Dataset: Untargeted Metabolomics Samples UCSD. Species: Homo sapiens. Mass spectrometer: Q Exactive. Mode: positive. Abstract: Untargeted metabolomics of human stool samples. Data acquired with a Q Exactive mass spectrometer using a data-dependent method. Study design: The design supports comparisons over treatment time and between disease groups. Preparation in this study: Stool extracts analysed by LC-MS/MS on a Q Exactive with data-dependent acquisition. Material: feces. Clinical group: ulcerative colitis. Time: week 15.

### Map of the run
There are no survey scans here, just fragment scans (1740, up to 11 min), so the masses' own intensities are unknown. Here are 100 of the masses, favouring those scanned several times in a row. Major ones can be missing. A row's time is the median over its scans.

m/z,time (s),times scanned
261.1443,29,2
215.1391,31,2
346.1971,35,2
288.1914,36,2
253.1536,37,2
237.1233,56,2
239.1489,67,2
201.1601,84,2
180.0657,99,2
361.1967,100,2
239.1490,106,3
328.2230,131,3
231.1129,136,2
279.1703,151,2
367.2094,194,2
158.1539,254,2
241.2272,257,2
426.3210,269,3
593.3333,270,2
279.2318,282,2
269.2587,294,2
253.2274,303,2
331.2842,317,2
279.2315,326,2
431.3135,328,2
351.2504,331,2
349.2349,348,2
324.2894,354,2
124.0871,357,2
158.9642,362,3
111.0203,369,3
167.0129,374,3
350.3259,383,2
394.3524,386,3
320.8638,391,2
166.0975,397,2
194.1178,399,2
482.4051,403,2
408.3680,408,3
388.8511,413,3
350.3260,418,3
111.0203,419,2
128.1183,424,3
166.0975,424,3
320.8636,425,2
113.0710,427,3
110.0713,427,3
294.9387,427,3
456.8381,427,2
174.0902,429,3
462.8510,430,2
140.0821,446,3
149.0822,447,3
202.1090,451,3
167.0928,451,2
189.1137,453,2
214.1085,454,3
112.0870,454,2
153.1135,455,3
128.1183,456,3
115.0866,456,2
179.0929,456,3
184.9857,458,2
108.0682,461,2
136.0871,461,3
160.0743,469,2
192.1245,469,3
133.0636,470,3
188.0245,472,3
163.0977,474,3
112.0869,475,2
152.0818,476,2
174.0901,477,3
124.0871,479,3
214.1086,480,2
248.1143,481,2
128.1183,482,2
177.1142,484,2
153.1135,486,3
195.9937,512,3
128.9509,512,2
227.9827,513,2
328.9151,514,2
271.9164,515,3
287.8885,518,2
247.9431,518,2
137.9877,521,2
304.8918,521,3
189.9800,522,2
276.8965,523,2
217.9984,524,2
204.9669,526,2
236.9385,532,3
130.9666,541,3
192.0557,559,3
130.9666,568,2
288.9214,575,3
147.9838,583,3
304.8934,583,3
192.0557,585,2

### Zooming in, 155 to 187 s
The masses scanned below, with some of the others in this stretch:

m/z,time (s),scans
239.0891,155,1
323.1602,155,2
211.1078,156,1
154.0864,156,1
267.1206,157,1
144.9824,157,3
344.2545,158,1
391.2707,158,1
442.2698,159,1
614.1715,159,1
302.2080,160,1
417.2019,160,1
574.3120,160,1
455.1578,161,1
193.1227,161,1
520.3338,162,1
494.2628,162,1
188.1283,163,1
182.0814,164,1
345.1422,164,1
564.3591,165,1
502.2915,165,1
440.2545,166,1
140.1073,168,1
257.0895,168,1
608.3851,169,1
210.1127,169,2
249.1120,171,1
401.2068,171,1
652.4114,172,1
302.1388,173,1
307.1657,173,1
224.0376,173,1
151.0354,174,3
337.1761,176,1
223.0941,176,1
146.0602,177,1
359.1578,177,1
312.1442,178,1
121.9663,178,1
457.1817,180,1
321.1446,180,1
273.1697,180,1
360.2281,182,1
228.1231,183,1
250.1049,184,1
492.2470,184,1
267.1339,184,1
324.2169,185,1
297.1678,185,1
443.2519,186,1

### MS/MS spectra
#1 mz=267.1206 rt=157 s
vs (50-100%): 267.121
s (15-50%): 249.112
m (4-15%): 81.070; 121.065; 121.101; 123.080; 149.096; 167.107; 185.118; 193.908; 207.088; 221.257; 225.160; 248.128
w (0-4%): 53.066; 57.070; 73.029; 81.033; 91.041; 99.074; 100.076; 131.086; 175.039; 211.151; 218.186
Ion formula probably C12H20NaO5+. This ion alone may not settle the call.

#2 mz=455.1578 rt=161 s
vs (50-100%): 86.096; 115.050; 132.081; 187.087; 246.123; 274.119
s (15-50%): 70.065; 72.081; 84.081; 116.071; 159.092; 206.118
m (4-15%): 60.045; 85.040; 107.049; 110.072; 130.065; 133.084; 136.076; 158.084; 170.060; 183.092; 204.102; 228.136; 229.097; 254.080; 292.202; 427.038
Likely formula C22H28N2O6 ([M+K]+, ion C22H28KN2O6+). This ion alone may not settle the call.
Peak formulas, by exact mass:
- 60.045 C2H6NO+
- 70.065 C4H8N+
- 72.081 C4H10N+
- 84.081 C5H10N+
- 85.040 C3H5N2O+
- 86.096 C5H12N+
- 107.049 C7H7O+
- 115.050 C4H7N2O2+
- 116.071 C5H10NO2+
- 130.065 C9H8N+
- 132.081 C9H10N+
- 136.076 C8H10NO+
- 158.084 C10H10N2+•
- 159.092 C10H11N2+
- 170.060 C11H8NO+
- 183.092 C12H11N2+
- 187.087 C11H11N2O+
- 204.102 C12H14NO2+
- 206.118 C12H16NO2+
- 229.097 C13H13N2O2+

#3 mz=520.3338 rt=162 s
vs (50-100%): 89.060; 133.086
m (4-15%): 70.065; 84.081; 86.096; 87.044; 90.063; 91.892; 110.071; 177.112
Composition C22H50NO12+; not identified further.
Peak formulas, by exact mass:
- 87.044 C4H7O2+
- 89.060 C4H9O2+
- 133.086 C6H13O3+
- 177.112 C8H17O4+

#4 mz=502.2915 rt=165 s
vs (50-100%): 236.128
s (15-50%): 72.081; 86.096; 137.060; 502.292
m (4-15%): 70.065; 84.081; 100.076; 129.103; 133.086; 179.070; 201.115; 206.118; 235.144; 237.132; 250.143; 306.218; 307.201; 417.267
Likely formula C27H39N3O6 ([M+H]+, ion C27H40N3O6+). Class: Phenols.
Peak formulas, by exact mass:
- 70.065 C4H8N+
- 72.081 C4H10N+
- 84.081 C5H10N+
- 86.096 C5H12N+
- 100.076 C5H10NO+
- 129.103 C6H13N2O+
- 137.060 C8H9O2+
- 179.070 C10H11O3+
- 206.118 C12H16NO2+
- 235.144 C13H19N2O2+
- 236.128 C13H18NO3+
- 250.143 C14H20NO3+
- 306.218 C17H28N3O2+ loss of C10H12O4
- 307.201 C17H27N2O3+ loss of C10H13NO3
- 502.292 precursor
Chance of each structure for C27H39N3O6 [M+H]+:
- COc1cc(CCC(=O)NCCCCNCCCNC(=O)CCc2ccc(O)c(OC)c2)ccc1O (in silico): 0.16
- COc1ccc(CCC(=O)NCCCCNCCCNC(=O)CCc2ccc(OC)c(O)c2)cc1O (in silico): 0.03
- other: 0.81

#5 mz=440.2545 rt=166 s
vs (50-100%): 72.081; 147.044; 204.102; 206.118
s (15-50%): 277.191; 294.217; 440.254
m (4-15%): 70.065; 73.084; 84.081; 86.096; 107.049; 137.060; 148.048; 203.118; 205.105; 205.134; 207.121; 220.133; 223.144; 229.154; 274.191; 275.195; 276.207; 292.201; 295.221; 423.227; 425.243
Likely formula C25H33N3O4 ([M+H]+, ion C25H34N3O4+).
Peak formulas, by exact mass:
- 70.065 C4H8N+
- 72.081 C4H10N+
- 84.081 C5H10N+
- 86.096 C5H12N+
- 107.049 C7H7O+
- 137.060 C8H9O2+
- 147.044 C9H7O2+
- 203.118 C12H15N2O+
- 204.102 C12H14NO2+
- 205.134 C12H17N2O+
- 206.118 C12H16NO2+
- 220.133 C13H18NO2+
- 223.144 C12H19N2O2+
- 229.154 C11H21N2O3+
- 274.191 C16H24N3O+ loss of C9H10O3
- 276.207 C16H26N3O+ loss of C9H8O3
- 277.191 C16H25N2O2+ loss of C9H9NO2
- 292.201 C16H26N3O2+ loss of C9H8O2
- 294.217 C16H28N3O2+ loss of C9H6O2
- 423.227 C25H31N2O4+ loss of NH3
- 440.254 precursor
Chance of each structure for C25H33N3O4 [M+H]+:
- O=C(C=Cc1ccc(O)cc1)NCCCCNCCCNC(=O)CCc1ccc(O)cc1 (in silico): 0.14
- other: 0.86

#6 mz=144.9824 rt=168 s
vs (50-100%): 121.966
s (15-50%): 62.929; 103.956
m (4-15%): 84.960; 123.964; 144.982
Likely inorganic or metal-containing ion.

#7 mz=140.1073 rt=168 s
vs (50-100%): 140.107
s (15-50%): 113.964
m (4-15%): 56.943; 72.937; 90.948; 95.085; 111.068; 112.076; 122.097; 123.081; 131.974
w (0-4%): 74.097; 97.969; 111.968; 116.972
Ion formula probably C8H14NO+.

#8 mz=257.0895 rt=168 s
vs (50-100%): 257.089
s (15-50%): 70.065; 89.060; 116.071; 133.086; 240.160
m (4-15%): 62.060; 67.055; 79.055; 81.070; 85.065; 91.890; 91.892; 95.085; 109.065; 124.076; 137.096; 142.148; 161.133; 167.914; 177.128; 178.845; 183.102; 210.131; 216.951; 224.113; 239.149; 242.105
Likely formula C12H14N2O3 ([M+Na]+, ion C12H14N2NaO3+). This ion alone may not settle the call.
Peak formulas, by exact mass:
- 62.060 C2H8NO+ loss of C10H6NNaO2
- 67.055 C5H7+ loss of C7H7N2NaO3
- 70.065 C4H8N+ loss of C8H6NNaO3
- 79.055 C6H7+ loss of C6H7N2NaO3
- 81.070 C6H9+ loss of C6H5N2NaO3
- 85.065 C5H9O+ loss of C7H5N2NaO2
- 95.085 C7H11+ loss of C5H3N2NaO3
- 109.065 C7H9O+ loss of C5H5N2NaO2
- 116.071 C5H10NO2+ loss of C7H4NNaO
- 124.076 C7H10NO+ loss of C5H4NNaO2
- 137.096 C9H13O+ loss of C3HN2NaO2
- 183.102 C11H14NNa+•
- 257.089 precursor

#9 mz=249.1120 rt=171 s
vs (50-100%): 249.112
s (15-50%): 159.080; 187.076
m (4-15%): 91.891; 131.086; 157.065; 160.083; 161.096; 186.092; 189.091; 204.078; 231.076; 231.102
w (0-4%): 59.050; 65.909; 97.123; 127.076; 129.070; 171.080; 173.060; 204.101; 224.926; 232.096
Composition C14H17O4+; not identified further.
Peak formulas, by exact mass:
- 59.050 C3H7O+ loss of C11H10O3
- 127.076 C7H11O2+ loss of C7H6O2
- 129.070 C10H9+ loss of C4H8O4
- 131.086 C10H11+ loss of C4H6O4
- 157.065 C11H9O+ loss of C3H8O3
- 159.080 C11H11O+ loss of C3H6O3
- 161.096 C11H13O+ loss of C3H4O3
- 171.080 C12H11O+ loss of C2H6O3
- 173.060 C11H9O2+ loss of C3H8O2
- 187.076 C12H11O2+ loss of C2H6O2
- 189.091 C12H13O2+ loss of C2H4O2
- 204.078 C12H12O3+•
- 231.102 C14H15O3+ loss of H2O
- 249.112 precursor

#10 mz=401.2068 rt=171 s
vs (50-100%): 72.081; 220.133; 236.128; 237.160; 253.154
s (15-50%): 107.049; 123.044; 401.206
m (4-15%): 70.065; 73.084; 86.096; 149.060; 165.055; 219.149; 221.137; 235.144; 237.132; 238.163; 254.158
Likely formula C22H28N2O5 ([M+H]+, ion C22H29N2O5+). Class: Phenols.
Peak formulas, by exact mass:
- 70.065 C4H8N+
- 72.081 C4H10N+
- 86.096 C5H12N+
- 107.049 C7H7O+
- 123.044 C7H7O2+
- 149.060 C9H9O2+
- 165.055 C9H9O3+
- 219.149 C13H19N2O+ loss of C9H10O4
- 220.133 C13H18NO2+ loss of C9H11NO3
- 235.144 C13H19N2O2+ loss of C9H10O3
- 236.128 C13H18NO3+ loss of C9H11NO2
- 237.160 C13H21N2O2+ loss of C9H8O3
- 253.154 C13H21N2O3+ loss of C9H8O2
- 401.206 precursor
Chance of each structure for C22H28N2O5 [M+H]+:
- O=C(CCc1ccc(O)cc1)NCCCCNC(=O)CCc1ccc(O)c(O)c1 (in silico): 0.21
- other: 0.79

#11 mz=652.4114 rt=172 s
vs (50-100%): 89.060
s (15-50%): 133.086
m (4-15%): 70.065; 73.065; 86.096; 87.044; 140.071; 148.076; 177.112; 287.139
Likely HO-PEG14-OH, OCCOCCOCCOCCOCCOCCOCCOCCOCCOCCOCCOCCOCCOCCO (C28H58O15, [M+NH4]+).
Peak formulas, by exact mass:
- 73.065 C4H9O+
- 87.044 C4H7O2+
- 89.060 C4H9O2+
- 133.086 C6H13O3+
- 177.112 C8H17O4+
Chance of each structure for C28H58O15 [M+NH4]+:
- HO-PEG14-OH, OCCOCCOCCOCCOCCOCCOCCOCCOCCOCCOCCOCCOCCOCCO: 0.82
- other: 0.18

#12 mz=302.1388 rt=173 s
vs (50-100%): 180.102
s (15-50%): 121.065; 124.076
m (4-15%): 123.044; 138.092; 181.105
[M+H]+ of C17H19NO4; best candidate, uncertain: Dihydro-N-Caffeoyltyramine, O=C(CCc1ccc(O)c(O)c1)NCCc1ccc(O)cc1.
Peak formulas, by exact mass:
- 121.065 C8H9O+ loss of C9H11NO3
- 123.044 C7H7O2+ loss of C10H13NO2
- 124.076 C7H10NO+ loss of C10H10O3
- 138.092 C8H12NO+ loss of C9H8O3
- 180.102 C10H14NO2+ loss of C7H6O2
Chance of each structure for C17H19NO4 [M+H]+:
- Dihydro-N-Caffeoyltyramine, O=C(CCc1ccc(O)c(O)c1)NCCc1ccc(O)cc1: 0.66
- O=CN1CCC2=C(CCC(=O)C2)C1Cc1ccc(O)c(O)c1: 0.12
- other: 0.22

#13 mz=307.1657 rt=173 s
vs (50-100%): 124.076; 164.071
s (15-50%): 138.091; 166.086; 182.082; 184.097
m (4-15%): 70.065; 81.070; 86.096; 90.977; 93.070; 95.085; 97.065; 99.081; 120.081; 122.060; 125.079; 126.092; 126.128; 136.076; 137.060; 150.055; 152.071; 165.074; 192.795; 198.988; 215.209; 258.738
Composition C16H23N2O4+; not identified further. This scan alone may not settle the call.
Peak formulas, by exact mass:
- 70.065 C4H8N+
- 81.070 C6H9+
- 86.096 C5H12N+
- 93.070 C7H9+
- 95.085 C7H11+
- 97.065 C6H9O+
- 99.081 C6H11O+
- 120.081 C8H10N+ loss of C8H13NO4
- 122.060 C7H8NO+ loss of C9H15NO3
- 124.076 C7H10NO+ loss of C9H13NO3
- 126.092 C7H12NO+ loss of C9H11NO3
- 126.128 C8H16N+ loss of C8H7NO4
- 136.076 C8H10NO+ loss of C8H13NO3
- 137.060 C8H9O2+ loss of C8H14N2O2
- 138.091 C8H12NO+ loss of C8H11NO3
- 150.055 C8H8NO2+ loss of C8H15NO2
- 152.071 C8H10NO2+ loss of C8H13NO2
- 164.071 C9H10NO2+ loss of C7H13NO2
- 166.086 C9H12NO2+ loss of C7H11NO2
- 182.082 C9H12NO3+ loss of C7H11NO
- 184.097 C9H14NO3+ loss of C7H9NO

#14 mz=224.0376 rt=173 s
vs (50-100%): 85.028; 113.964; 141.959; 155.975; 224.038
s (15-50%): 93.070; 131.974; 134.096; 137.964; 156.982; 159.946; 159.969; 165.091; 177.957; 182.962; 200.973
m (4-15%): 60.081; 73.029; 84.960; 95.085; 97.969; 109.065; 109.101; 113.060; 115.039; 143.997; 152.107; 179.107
Ion formula probably C10H10NO3S+.
Peak formulas, by exact mass:
- 73.029 C3H5O2+ loss of C7H5NOS
- 85.028 C4H5O2+ loss of C6H5NOS
- 93.070 C7H9+ loss of C3HNO3S
- 97.969 C3NOS+ loss of C7H10O2
- 109.065 C7H9O+ loss of C3HNO2S
- 113.964 C3NO2S+ loss of C7H10O
- 115.039 C5H7O3+ loss of C5H3NS
- 131.974 C3H2NO3S+ loss of C7H8
- 141.959 C4NO3S+ loss of C6H10
- 156.982 C5H3NO3S+•
- 224.038 precursor

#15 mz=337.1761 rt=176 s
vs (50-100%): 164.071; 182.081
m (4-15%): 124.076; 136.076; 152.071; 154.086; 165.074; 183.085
Likely formula C17H24N2O5 ([M+H]+, ion C17H25N2O5+). This scan alone may not settle the call.
Peak formulas, by exact mass:
- 124.076 C7H10NO+
- 136.076 C8H10NO+
- 152.071 C8H10NO2+ loss of C9H15NO3
- 154.086 C8H12NO2+ loss of C9H13NO3
- 164.071 C9H10NO2+ loss of C8H15NO3
- 182.081 C9H12NO3+ loss of C8H13NO2

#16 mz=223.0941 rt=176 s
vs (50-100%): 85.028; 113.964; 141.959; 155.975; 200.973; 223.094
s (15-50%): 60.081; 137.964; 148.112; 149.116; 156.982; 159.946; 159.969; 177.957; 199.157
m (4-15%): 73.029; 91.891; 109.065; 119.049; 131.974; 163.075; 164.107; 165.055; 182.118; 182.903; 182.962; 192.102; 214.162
Ion formula probably C10H16NaO4+. This scan alone may not settle the call. Some main peaks are unassigned, so the spectrum may be mixed.

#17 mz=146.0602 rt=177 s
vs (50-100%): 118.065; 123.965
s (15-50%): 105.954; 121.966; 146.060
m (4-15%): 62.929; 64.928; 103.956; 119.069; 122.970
Composition C9H8NO+; not identified further. Some main peaks are unassigned, so the spectrum may be mixed.

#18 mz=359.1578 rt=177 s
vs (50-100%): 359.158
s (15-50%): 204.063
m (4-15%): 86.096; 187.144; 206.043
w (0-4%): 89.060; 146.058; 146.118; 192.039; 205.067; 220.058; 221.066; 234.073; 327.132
Comes out with scan 15, and together they fit one molecule, C17H24N2O5, as [M+H]+ there and [M+Na]+ here. So this ion is probably C17H24N2NaO5+.
Peak formulas, by exact mass:
- 86.096 C5H12N+
- 146.058 C7H9NNaO+
- 146.118 C7H16NO2+
- 187.144 C9H19N2O2+ loss of C8H5NaO3
- 204.063 C9H11NNaO3+ loss of C8H13NO2
- 206.043 C8H9NNaO4+ loss of C9H15NO
- 220.058 C9H11NNaO4+ loss of C8H13NO
- 234.073 C10H13NNaO4+ loss of C7H11NO
- 327.132 C16H20N2NaO4+ loss of CH4O
- 359.158 precursor

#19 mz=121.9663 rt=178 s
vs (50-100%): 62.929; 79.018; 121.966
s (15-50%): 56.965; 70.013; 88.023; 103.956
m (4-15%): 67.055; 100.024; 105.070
Neutral losses: H2O to 103.956. No confident formula. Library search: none.

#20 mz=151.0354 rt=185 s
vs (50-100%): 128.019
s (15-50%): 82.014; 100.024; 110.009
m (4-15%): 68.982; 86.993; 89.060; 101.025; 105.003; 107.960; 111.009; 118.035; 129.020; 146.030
Reads as magnesium adduct ion (MgC5H7N2O2+).

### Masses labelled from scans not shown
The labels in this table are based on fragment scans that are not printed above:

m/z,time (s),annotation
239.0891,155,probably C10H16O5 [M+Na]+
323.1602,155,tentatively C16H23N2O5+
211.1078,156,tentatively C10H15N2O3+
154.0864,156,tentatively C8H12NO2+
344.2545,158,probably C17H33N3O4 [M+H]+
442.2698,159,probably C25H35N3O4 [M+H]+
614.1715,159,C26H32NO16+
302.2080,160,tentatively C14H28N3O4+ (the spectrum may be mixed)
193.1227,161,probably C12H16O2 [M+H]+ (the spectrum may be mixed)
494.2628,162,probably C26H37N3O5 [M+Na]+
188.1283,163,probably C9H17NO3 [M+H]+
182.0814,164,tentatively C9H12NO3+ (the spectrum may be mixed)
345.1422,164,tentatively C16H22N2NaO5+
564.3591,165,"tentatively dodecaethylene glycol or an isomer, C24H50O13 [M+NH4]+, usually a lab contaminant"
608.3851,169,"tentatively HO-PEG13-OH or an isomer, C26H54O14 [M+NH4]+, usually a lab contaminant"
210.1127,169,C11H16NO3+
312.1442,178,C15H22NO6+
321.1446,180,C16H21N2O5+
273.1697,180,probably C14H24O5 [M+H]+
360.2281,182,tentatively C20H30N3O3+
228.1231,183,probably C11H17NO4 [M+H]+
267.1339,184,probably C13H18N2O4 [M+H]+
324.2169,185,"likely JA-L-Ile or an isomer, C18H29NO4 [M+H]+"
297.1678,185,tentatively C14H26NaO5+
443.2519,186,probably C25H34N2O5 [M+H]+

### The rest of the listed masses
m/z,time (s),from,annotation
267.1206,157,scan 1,tentatively C12H20NaO5+
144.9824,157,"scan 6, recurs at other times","probably an inorganic or metal-containing ion (perhaps background, or a peak's tail)"
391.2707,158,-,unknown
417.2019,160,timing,probably [M+H]+ of the molecule that gives 455.1578 (C22H28N2O6)
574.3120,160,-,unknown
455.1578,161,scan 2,probably C22H28N2O6 [M+K]+
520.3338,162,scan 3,C22H50NO12+
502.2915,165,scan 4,probably C27H39N3O6 [M+H]+
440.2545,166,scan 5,probably C25H33N3O4 [M+H]+
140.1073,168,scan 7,tentatively C8H14NO+
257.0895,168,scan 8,probably C12H14N2O3 [M+Na]+
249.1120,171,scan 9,C14H17O4+
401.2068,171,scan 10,probably C22H28N2O5 [M+H]+
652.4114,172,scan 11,"likely HO-PEG14-OH, C28H58O15 [M+NH4]+, usually a lab contaminant"
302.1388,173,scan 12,"tentatively Dihydro-N-Caffeoyltyramine, C17H19NO4 [M+H]+"
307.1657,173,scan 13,probably C16H23N2O4+
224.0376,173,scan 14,tentatively C10H10NO3S+
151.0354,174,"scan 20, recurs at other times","probably a magnesium adduct ion (perhaps background, or a peak's tail)"
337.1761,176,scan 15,probably C17H24N2O5 [M+H]+
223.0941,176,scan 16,tentatively C10H16NaO4+ (the spectrum may be mixed)
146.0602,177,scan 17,probably C9H8NO+ (the spectrum may be mixed)
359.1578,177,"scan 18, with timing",probably [M+Na]+ of the molecule that gives 337.1761 (C17H24N2O5)
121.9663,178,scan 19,unknown
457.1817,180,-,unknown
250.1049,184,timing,probably [M+Na]+ of the molecule that gives 228.1231 (C11H17NO4)
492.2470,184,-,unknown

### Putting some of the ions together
- At 161 s, 2 masses probably come from one molecule, C22H28N2O6: 455.1578 [M+K]+ and 417.2019 [M+H]+.
- At 176 s, 2 masses probably come from one molecule, C17H24N2O5: 337.1761 [M+H]+ and 359.1578 [M+Na]+.
- At 183 s, 2 masses probably come from one molecule, C11H17NO4: 228.1231 [M+H]+ and 250.1049 [M+Na]+.